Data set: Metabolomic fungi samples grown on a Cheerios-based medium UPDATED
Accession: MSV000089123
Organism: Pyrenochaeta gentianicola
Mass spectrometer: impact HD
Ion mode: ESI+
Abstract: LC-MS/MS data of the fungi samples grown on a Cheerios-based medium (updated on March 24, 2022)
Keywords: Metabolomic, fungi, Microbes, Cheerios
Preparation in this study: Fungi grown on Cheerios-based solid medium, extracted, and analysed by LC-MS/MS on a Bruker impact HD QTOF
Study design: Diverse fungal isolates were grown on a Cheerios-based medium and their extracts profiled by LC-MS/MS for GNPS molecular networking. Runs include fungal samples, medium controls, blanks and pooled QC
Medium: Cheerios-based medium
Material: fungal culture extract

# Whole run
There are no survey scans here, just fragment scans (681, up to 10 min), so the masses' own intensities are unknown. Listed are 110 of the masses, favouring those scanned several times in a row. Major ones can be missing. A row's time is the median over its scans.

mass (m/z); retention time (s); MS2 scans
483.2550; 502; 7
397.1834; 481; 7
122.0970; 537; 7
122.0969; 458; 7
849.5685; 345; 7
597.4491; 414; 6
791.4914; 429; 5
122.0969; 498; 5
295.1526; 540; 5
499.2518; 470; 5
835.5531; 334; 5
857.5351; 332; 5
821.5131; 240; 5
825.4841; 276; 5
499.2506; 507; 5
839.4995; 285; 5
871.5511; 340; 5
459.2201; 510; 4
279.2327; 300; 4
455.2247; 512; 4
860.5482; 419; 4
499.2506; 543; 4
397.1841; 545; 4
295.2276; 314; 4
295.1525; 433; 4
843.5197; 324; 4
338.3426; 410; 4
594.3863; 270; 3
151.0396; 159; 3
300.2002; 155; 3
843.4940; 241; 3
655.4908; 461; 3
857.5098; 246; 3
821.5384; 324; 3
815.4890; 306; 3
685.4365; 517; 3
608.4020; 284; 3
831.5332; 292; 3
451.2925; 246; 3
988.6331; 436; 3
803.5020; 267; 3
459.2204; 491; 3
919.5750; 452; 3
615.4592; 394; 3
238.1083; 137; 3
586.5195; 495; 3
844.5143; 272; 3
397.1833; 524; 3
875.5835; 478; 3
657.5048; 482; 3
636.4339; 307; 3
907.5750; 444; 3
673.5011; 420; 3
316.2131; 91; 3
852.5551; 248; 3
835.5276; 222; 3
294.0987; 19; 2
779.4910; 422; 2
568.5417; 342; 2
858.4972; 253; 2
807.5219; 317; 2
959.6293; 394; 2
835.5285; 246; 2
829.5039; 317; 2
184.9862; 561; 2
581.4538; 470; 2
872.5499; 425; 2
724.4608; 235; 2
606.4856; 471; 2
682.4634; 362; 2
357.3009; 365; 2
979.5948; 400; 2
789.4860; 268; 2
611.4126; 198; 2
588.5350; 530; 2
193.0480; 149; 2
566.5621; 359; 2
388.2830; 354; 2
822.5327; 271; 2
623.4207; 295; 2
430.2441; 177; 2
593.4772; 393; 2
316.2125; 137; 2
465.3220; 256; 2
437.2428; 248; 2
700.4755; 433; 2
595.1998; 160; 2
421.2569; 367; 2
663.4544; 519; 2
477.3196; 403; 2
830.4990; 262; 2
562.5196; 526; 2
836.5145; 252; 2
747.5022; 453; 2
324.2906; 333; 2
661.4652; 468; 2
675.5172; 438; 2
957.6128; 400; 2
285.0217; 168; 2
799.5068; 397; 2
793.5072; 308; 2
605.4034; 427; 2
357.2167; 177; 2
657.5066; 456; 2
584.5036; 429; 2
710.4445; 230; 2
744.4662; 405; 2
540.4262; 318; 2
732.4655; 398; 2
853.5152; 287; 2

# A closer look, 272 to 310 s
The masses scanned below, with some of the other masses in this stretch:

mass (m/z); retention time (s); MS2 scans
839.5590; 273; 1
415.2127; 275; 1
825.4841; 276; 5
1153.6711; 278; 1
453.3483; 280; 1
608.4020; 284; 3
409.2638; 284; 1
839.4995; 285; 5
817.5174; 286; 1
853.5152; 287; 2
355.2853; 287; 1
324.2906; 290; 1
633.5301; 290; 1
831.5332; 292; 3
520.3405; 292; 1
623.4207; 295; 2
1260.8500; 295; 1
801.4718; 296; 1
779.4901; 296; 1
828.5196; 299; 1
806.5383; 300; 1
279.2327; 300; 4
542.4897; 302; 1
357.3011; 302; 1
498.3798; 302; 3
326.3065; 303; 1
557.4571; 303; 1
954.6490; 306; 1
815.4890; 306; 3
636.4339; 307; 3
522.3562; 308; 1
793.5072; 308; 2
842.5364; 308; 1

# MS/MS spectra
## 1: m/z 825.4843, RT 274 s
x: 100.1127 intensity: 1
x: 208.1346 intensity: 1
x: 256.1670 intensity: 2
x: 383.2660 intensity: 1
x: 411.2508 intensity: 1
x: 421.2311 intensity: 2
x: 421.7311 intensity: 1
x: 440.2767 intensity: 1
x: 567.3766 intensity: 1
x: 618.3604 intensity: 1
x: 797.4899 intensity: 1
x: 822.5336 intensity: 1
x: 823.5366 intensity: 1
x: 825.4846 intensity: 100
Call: Neutral losses: CO to 797.4899. Low-mass fragments fit 100.1127 C6H14N+.

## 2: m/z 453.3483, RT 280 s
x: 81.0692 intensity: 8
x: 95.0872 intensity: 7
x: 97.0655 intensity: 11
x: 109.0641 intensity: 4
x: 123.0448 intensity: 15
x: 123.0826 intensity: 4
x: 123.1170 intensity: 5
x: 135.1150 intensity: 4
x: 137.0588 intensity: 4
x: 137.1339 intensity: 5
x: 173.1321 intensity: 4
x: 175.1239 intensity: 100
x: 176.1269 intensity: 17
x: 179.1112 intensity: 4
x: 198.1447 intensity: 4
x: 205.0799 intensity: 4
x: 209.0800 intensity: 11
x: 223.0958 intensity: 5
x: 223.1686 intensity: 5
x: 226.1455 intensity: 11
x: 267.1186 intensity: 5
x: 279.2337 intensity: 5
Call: Tentative composition C29H45N2O2+.
Peak assignments:
- 279.2337 C18H31O2+
- 175.1239 C11H15N2+
- 137.1339 C10H17+
- 123.1170 C9H15+
- 97.0655 C6H9O+
- 81.0692 C6H9+

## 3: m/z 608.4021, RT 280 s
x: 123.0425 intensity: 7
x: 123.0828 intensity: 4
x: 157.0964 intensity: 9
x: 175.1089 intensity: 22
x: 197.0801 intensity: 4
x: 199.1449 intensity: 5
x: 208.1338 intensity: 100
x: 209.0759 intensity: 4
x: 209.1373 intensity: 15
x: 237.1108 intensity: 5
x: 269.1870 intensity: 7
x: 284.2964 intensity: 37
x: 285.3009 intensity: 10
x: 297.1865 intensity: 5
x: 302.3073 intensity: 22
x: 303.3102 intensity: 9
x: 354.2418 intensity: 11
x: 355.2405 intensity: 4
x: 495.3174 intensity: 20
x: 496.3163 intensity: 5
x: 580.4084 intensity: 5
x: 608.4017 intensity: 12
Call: Likely formula C31H53N5O7 ([M+H]+, ion C31H54N5O7+). Likely class: Peptidomimetics.
Peak assignments:
- 608.4017 C31H54N5O7+ (precursor)
- 580.4084 C30H54N5O6+
- 495.3174 C25H43N4O6+
- 355.2405 C22H31N2O2+
- 302.3073 C18H40NO2+
- 297.1865 C20H25O2+
- 284.2964 C18H38NO+
- 269.1870 C14H25N2O3+
- 208.1338 C12H18NO2+
- 199.1449 C10H19N2O2+
- 175.1089 C7H15N2O3+
Chance of each structure for C31H53N5O7 [M+H]+:
- CCC(C)C1NC(=O)C2CCCCN2C(=O)C(C(C)CC)OC(=O)CCNC(=O)C(C)N(C)C(=O)C(C(C)C)N(C)C1=O: 0.10
- Roseocardin, CCC(C)C1NC(=O)C2C(C)CCN2C(=O)C(CC(C)C)OC(=O)CCNC(=O)C(C)N(C)C(=O)C(C(C)C)N(C)C1=O: 0.07
- CCC(C)C1NC(=O)C2NC(CC2C)C(=O)C(CC(C)C)OC(=O)CCNC(=O)C(C)N(C)C(=O)C(C(C)C)N(C)C1=O: 0.03
- not listed: 0.80

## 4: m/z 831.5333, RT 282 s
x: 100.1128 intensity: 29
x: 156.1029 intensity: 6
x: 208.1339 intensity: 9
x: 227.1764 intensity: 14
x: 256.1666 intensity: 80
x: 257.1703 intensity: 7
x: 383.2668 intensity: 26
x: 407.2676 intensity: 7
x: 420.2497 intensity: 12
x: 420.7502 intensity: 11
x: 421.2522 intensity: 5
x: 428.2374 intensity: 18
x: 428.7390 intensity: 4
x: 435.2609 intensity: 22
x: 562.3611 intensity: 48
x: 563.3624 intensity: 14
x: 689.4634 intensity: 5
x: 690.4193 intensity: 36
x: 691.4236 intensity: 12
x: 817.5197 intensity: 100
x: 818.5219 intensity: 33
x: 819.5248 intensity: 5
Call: Low-mass fragments fit 156.1029 C8H14NO2+, 100.1128 C6H14N+.

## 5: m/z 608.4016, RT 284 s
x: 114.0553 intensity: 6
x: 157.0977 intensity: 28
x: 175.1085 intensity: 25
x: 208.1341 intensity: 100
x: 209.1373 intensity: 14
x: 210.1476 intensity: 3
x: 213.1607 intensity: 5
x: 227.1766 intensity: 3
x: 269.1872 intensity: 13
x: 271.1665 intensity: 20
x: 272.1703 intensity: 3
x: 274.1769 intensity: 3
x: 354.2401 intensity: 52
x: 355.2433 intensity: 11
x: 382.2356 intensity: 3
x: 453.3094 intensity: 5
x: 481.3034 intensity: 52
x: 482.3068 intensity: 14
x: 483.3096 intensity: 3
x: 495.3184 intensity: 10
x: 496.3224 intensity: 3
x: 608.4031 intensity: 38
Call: Likely formula C31H53N5O7 ([M+H]+, ion C31H54N5O7+). Likely class: Peptidomimetics.
Peak assignments:
- 608.4031 C31H54N5O7+ (precursor)
- 495.3184 C25H43N4O6+
- 481.3034 C24H41N4O6+
- 453.3094 C23H41N4O5+
- 354.2401 C18H32N3O4+
- 271.1665 C13H23N2O4+
- 269.1872 C14H25N2O3+
- 213.1607 C11H21N2O2+
- 208.1341 C12H18NO2+
- 175.1085 C7H15N2O3+
- 157.0977 C7H13N2O2+
- 114.0553 C5H8NO2+

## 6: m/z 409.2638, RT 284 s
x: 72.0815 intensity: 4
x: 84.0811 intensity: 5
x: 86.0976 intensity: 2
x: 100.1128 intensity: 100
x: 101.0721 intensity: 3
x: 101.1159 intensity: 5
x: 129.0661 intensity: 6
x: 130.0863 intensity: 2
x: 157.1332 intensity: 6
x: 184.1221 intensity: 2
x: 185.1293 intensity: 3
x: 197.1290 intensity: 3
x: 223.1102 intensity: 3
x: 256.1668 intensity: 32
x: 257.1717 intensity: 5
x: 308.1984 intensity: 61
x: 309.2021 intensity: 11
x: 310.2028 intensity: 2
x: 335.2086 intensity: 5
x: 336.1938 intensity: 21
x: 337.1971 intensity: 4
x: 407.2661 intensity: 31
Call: Low-mass fragments fit 129.0661 C5H9N2O2+, 100.1128 C6H14N+.

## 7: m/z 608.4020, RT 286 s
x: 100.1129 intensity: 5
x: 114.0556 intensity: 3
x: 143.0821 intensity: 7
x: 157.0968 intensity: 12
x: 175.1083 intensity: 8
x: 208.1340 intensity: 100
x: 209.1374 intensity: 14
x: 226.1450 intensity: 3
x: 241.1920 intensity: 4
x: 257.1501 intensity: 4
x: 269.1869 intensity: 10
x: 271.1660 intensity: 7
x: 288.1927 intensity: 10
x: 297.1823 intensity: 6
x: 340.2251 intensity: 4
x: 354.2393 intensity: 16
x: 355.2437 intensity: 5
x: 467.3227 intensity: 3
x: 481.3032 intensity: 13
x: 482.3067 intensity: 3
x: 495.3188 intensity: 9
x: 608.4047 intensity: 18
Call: Likely formula C31H53N5O7 ([M+H]+, ion C31H54N5O7+). Likely class: Peptidomimetics.
Peak assignments:
- 608.4047 C31H54N5O7+ (precursor)
- 495.3188 C25H43N4O6+
- 481.3032 C24H41N4O6+
- 354.2393 C18H32N3O4+
- 340.2251 C17H30N3O4+
- 297.1823 C15H25N2O4+
- 288.1927 C13H26N3O4+
- 271.1660 C13H23N2O4+
- 269.1869 C14H25N2O3+
- 208.1340 C12H18NO2+
- 175.1083 C7H15N2O3+
- 157.0968 C7H13N2O2+
- 143.0821 C6H11N2O2+
- 100.1129 C6H14N+

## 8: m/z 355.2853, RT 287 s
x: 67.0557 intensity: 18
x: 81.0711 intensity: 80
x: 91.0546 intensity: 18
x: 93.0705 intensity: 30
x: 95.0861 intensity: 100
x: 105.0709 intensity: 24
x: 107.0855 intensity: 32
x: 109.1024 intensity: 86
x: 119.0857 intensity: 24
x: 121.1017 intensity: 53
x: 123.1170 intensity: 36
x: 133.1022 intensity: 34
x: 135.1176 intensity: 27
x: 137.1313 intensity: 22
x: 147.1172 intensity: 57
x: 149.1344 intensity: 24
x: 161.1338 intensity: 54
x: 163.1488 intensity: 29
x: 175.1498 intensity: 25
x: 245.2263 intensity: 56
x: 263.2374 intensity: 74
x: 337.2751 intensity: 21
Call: Likely formula C21H38O4 ([M+H]+, ion C21H39O4+).
Peak assignments:
- 337.2751 C21H37O3+
- 263.2374 C18H31O+
- 245.2263 C18H29+
- 163.1488 C12H19+
- 161.1338 C12H17+
- 147.1172 C11H15+
- 135.1176 C10H15+
- 133.1022 C10H13+
- 123.1170 C9H15+
- 121.1017 C9H13+
- 119.0857 C9H11+
- 109.1024 C8H13+
- 107.0855 C8H11+
- 105.0709 C8H9+
- 95.0861 C7H11+
- 93.0705 C7H9+
- 91.0546 C7H7+
- 81.0711 C6H9+

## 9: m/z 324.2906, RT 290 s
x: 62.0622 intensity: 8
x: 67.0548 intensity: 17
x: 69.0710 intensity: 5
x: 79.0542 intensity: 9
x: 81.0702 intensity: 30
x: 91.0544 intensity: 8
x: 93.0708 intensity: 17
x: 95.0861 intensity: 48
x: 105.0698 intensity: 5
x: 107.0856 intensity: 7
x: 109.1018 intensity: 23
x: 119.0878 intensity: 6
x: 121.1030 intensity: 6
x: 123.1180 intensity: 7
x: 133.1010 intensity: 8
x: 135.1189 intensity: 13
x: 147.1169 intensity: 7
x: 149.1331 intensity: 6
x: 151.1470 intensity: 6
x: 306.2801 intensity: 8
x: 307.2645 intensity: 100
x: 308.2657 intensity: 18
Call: The ion is C20H38NO2+.
Peak assignments:
- 307.2645 C20H35O2+
- 306.2801 C20H36NO+
- 149.1331 C11H17+
- 147.1169 C11H15+
- 133.1010 C10H13+
- 123.1180 C9H15+
- 109.1018 C8H13+
- 107.0856 C8H11+
- 105.0698 C8H9+
- 95.0861 C7H11+
- 93.0708 C7H9+
- 91.0544 C7H7+
- 81.0702 C6H9+
- 79.0542 C6H7+
- 69.0710 C5H9+
- 67.0548 C5H7+

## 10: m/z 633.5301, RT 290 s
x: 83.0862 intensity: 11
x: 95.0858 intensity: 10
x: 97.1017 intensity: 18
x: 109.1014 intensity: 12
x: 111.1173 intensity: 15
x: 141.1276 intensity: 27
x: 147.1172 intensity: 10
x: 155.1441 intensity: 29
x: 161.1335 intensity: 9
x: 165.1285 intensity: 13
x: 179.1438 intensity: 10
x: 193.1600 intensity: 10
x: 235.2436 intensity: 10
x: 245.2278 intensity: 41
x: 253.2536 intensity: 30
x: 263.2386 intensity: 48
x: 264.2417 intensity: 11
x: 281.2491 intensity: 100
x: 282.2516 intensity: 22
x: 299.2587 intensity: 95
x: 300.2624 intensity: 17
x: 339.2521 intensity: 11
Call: The ion is C36H73O8+. Likely class: Fatty Acyls.
Peak assignments:
- 299.2587 C18H35O3+
- 281.2491 C18H33O2+
- 263.2386 C18H31O+
- 253.2536 C17H33O+
- 245.2278 C18H29+
- 235.2436 C17H31+
- 193.1600 C13H21O+
- 179.1438 C12H19O+
- 165.1285 C11H17O+
- 161.1335 C12H17+
- 155.1441 C10H19O+
- 147.1172 C11H15+
- 141.1276 C9H17O+
- 111.1173 C8H15+
- 109.1014 C8H13+
- 97.1017 C7H13+
- 95.0858 C7H11+
- 83.0862 C6H11+

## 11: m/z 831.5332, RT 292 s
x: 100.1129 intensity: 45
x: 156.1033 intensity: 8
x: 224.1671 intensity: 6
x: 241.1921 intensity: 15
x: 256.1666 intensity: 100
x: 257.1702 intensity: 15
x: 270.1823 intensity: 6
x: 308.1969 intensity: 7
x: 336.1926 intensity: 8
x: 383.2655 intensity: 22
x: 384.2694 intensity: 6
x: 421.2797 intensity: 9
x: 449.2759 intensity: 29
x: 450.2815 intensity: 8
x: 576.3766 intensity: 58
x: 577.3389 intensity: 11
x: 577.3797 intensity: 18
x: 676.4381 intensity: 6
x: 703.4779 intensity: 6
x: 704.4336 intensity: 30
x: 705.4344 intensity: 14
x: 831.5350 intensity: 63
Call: Low-mass fragments fit 100.1129 C6H14N+.

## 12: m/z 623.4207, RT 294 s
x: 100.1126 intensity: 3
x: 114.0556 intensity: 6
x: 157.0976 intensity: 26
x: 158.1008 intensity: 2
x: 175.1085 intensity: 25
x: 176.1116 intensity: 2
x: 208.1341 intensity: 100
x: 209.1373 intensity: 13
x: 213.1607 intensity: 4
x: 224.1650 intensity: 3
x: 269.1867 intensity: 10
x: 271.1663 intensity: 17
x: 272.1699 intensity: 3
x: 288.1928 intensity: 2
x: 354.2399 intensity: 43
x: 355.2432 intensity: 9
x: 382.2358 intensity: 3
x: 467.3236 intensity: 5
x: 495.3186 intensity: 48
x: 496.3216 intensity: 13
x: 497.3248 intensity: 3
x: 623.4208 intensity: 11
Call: Low-mass fragments fit 157.0976 C7H13N2O2+, 114.0556 C5H8NO2+.

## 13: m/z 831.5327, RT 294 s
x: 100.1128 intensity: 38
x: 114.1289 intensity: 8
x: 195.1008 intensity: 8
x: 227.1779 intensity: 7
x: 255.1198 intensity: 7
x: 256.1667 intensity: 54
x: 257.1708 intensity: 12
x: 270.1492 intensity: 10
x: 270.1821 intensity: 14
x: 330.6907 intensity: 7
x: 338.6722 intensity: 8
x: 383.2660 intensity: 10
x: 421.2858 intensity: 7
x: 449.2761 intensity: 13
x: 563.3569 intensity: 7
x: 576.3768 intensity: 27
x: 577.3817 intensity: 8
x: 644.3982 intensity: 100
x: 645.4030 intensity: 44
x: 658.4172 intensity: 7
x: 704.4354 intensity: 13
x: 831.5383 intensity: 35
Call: Low-mass fragments fit 114.1289 C7H16N+, 100.1128 C6H14N+.

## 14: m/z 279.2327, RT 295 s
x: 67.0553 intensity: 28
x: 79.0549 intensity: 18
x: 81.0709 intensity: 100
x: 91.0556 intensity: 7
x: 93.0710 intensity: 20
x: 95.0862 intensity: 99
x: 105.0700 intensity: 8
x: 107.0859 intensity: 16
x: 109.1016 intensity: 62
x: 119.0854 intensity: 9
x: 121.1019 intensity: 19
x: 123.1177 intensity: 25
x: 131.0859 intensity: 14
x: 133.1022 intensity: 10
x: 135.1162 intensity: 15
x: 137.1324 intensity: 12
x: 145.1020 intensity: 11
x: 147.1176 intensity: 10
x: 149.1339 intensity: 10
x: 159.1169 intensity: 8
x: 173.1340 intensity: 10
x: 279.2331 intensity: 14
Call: Probably FA 18:3, C18H30O2, as [M+H]+.
Peak assignments:
- 279.2331 C18H31O2+ (precursor)
- 149.1339 C11H17+
- 147.1176 C11H15+
- 145.1020 C11H13+
- 137.1324 C10H17+
- 133.1022 C10H13+
- 131.0859 C10H11+
- 123.1177 C9H15+
- 121.1019 C9H13+
- 119.0854 C9H11+
- 109.1016 C8H13+
- 107.0859 C8H11+
- 105.0700 C8H9+
- 95.0862 C7H11+
- 93.0710 C7H9+
- 81.0709 C6H9+
- 79.0549 C6H7+
- 67.0553 C5H7+

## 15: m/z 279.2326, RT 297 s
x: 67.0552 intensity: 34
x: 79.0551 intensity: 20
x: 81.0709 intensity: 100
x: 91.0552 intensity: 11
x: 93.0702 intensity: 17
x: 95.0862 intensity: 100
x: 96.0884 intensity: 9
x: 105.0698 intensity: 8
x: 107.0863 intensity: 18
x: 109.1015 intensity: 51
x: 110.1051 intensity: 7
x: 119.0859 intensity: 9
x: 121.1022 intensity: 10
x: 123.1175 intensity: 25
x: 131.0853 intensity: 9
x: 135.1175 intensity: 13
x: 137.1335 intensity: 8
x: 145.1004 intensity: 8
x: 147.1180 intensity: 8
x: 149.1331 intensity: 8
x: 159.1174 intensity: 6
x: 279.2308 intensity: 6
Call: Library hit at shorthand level: FA 18:3 | C18H30O2 | [M+H]+. Belongs to fatty acid.
Peak assignments:
- 279.2308 C18H31O2+ (precursor)
- 149.1331 C11H17+
- 147.1180 C11H15+
- 137.1335 C10H17+
- 135.1175 C10H15+
- 131.0853 C10H11+
- 123.1175 C9H15+
- 121.1022 C9H13+
- 119.0859 C9H11+
- 109.1015 C8H13+
- 107.0863 C8H11+
- 105.0698 C8H9+
- 95.0862 C7H11+
- 93.0702 C7H9+
- 91.0552 C7H7+
- 81.0709 C6H9+
- 79.0551 C6H7+
- 67.0552 C5H7+

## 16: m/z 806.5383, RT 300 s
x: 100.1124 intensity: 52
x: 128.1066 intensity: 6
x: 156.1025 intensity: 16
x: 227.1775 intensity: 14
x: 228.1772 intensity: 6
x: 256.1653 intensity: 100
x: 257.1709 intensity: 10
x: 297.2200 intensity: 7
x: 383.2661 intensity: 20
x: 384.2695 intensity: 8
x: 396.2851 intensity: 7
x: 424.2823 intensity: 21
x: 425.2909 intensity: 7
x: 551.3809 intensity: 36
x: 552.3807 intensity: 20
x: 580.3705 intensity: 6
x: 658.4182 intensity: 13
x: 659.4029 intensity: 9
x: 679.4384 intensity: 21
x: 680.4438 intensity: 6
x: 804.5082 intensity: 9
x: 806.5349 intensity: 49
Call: Low-mass fragments fit 156.1025 C8H14NO2+, 100.1124 C6H14N+.

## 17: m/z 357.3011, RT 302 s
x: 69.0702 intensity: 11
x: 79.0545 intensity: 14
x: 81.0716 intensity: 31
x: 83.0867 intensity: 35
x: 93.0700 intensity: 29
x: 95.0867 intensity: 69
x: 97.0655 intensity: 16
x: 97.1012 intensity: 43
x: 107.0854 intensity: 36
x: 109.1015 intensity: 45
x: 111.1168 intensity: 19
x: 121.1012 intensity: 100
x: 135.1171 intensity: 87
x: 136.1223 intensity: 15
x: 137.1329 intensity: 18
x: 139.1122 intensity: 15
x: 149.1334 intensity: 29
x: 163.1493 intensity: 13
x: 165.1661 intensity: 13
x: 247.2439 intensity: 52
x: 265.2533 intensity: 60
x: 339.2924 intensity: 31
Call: C21H40O4, seen as [M+H]+: MG 18:1.
Peak assignments:
- 265.2533 C18H33O+
- 247.2439 C18H31+
- 163.1493 C12H19+
- 149.1334 C11H17+
- 139.1122 C9H15O+
- 137.1329 C10H17+
- 135.1171 C10H15+
- 121.1012 C9H13+
- 111.1168 C8H15+
- 109.1015 C8H13+
- 107.0854 C8H11+
- 97.1012 C7H13+
- 97.0655 C6H9O+
- 95.0867 C7H11+
- 93.0700 C7H9+
- 83.0867 C6H11+

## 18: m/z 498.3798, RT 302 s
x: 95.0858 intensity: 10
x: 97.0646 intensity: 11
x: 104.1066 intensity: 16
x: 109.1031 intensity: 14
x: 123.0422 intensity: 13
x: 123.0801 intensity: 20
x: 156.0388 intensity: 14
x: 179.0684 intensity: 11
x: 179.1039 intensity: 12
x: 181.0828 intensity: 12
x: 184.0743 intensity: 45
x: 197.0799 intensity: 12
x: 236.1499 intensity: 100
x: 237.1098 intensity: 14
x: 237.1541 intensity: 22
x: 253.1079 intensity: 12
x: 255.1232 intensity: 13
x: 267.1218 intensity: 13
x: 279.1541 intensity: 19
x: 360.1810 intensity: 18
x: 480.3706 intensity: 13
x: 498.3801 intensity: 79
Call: Neutral losses: H2O to 480.3706. Low-mass fragments fit 104.1066 C5H14NO+, 95.0858 C7H11+.

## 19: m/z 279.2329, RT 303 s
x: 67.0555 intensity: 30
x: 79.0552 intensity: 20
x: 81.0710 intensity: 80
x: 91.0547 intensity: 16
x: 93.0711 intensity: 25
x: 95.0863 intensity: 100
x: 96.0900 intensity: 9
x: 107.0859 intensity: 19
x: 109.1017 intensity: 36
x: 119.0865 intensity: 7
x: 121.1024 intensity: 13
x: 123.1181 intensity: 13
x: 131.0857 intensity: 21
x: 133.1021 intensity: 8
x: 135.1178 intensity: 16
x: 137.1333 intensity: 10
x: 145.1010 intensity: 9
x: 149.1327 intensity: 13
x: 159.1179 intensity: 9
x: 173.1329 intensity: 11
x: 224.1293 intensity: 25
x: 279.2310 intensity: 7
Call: Probably FA 18:3, C18H30O2, as [M+H]+.
Peak assignments:
- 279.2310 C18H31O2+ (precursor)
- 149.1327 C11H17+
- 145.1010 C11H13+
- 137.1333 C10H17+
- 135.1178 C10H15+
- 133.1021 C10H13+
- 131.0857 C10H11+
- 123.1181 C9H15+
- 121.1024 C9H13+
- 119.0865 C9H11+
- 109.1017 C8H13+
- 107.0859 C8H11+
- 95.0863 C7H11+
- 93.0711 C7H9+
- 91.0547 C7H7+
- 81.0710 C6H9+
- 79.0552 C6H7+

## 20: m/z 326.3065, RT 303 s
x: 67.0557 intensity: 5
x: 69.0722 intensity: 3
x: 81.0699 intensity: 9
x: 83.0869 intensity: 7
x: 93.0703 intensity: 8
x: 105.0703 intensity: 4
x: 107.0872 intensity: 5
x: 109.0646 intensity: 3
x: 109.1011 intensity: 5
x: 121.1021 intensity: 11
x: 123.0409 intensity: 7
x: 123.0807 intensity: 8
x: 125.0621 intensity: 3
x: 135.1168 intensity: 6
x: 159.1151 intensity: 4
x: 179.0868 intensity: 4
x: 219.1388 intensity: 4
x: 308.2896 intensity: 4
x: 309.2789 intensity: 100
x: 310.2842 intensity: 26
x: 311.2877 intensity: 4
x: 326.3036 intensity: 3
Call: The ion is C20H40NO2+.
Peak assignments:
- 326.3036 C20H40NO2+ (precursor)
- 309.2789 C20H37O2+
- 135.1168 C10H15+
- 123.0807 C8H11O+
- 121.1021 C9H13+
- 109.1011 C8H13+
- 93.0703 C7H9+
- 81.0699 C6H9+

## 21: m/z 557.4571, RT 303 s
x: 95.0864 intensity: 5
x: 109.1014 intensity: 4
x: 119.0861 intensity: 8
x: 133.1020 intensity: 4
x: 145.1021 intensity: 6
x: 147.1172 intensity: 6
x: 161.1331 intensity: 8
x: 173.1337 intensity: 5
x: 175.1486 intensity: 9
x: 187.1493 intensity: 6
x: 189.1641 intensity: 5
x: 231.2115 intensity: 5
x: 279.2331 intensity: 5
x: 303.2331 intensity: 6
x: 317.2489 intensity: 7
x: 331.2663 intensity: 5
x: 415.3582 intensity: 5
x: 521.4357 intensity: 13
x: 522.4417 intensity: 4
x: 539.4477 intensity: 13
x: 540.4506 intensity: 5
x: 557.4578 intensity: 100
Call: Comes out with scan 14, and together they fit one molecule, C18H30O2, as [M+H]+ there and [2M+H]+ here. So this ion is probably C36H61O4+.
Peak assignments:
- 557.4578 C36H61O4+ (precursor)
- 539.4477 C36H59O3+
- 521.4357 C36H57O2+
- 415.3582 C28H47O2+
- 317.2489 C21H33O2+
- 303.2331 C20H31O2+
- 279.2331 C18H31O2+
- 231.2115 C17H27+
- 189.1641 C14H21+
- 187.1493 C14H19+
- 175.1486 C13H19+
- 173.1337 C13H17+
- 161.1331 C12H17+
- 147.1172 C11H15+
- 145.1021 C11H13+
- 133.1020 C10H13+
- 119.0861 C9H11+
- 109.1014 C8H13+
- 95.0864 C7H11+

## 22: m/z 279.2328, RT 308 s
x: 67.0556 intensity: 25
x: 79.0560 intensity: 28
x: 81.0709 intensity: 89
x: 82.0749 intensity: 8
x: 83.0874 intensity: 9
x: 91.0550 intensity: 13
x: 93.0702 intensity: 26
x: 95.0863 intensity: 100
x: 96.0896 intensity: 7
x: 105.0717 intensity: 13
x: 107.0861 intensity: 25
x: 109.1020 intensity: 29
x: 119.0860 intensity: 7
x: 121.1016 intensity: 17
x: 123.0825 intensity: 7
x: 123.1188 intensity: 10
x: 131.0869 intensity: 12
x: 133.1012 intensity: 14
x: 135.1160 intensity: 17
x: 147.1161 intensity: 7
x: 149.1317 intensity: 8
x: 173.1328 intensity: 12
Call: Probably FA 18:3, C18H30O2, as [M+H]+.
Peak assignments:
- 133.1012 C10H13+
- 131.0869 C10H11+
- 121.1016 C9H13+
- 119.0860 C9H11+
- 109.1020 C8H13+
- 107.0861 C8H11+
- 95.0863 C7H11+
- 93.0702 C7H9+
- 91.0550 C7H7+
- 81.0709 C6H9+

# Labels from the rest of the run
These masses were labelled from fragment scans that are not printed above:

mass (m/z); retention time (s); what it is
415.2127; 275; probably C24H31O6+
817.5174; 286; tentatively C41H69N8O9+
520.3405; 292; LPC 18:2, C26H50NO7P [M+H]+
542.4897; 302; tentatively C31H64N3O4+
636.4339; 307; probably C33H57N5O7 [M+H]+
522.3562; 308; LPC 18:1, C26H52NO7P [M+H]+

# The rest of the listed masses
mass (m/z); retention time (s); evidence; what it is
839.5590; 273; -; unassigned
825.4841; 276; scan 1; unassigned
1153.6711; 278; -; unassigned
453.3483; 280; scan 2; tentatively C29H45N2O2+
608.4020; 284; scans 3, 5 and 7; probably C31H53N5O7 [M+H]+
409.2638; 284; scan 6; unassigned
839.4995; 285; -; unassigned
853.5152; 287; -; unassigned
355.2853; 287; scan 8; probably C21H38O4 [M+H]+
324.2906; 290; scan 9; C20H38NO2+
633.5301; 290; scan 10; C36H73O8+
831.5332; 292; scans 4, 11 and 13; unassigned
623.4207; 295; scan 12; unassigned
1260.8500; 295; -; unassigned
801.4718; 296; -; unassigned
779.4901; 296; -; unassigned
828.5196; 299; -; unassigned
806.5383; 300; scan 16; unassigned
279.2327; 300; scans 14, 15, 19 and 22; likely FA 18:3, C18H30O2 [M+H]+
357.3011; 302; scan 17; putatively MG 18:1, C21H40O4 [M+H]+
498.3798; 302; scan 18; unassigned
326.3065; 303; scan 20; C20H40NO2+
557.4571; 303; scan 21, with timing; probably [2M+H]+ of the molecule that gives 279.2327 (likely FA 18:3)
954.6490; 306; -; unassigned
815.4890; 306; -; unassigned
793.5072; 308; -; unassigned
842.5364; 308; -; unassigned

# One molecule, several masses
- At 300 s, 2 masses probably come from one molecule, likely FA 18:3 (C18H30O2): 279.2327 [M+H]+ and 557.4571 [2M+H]+.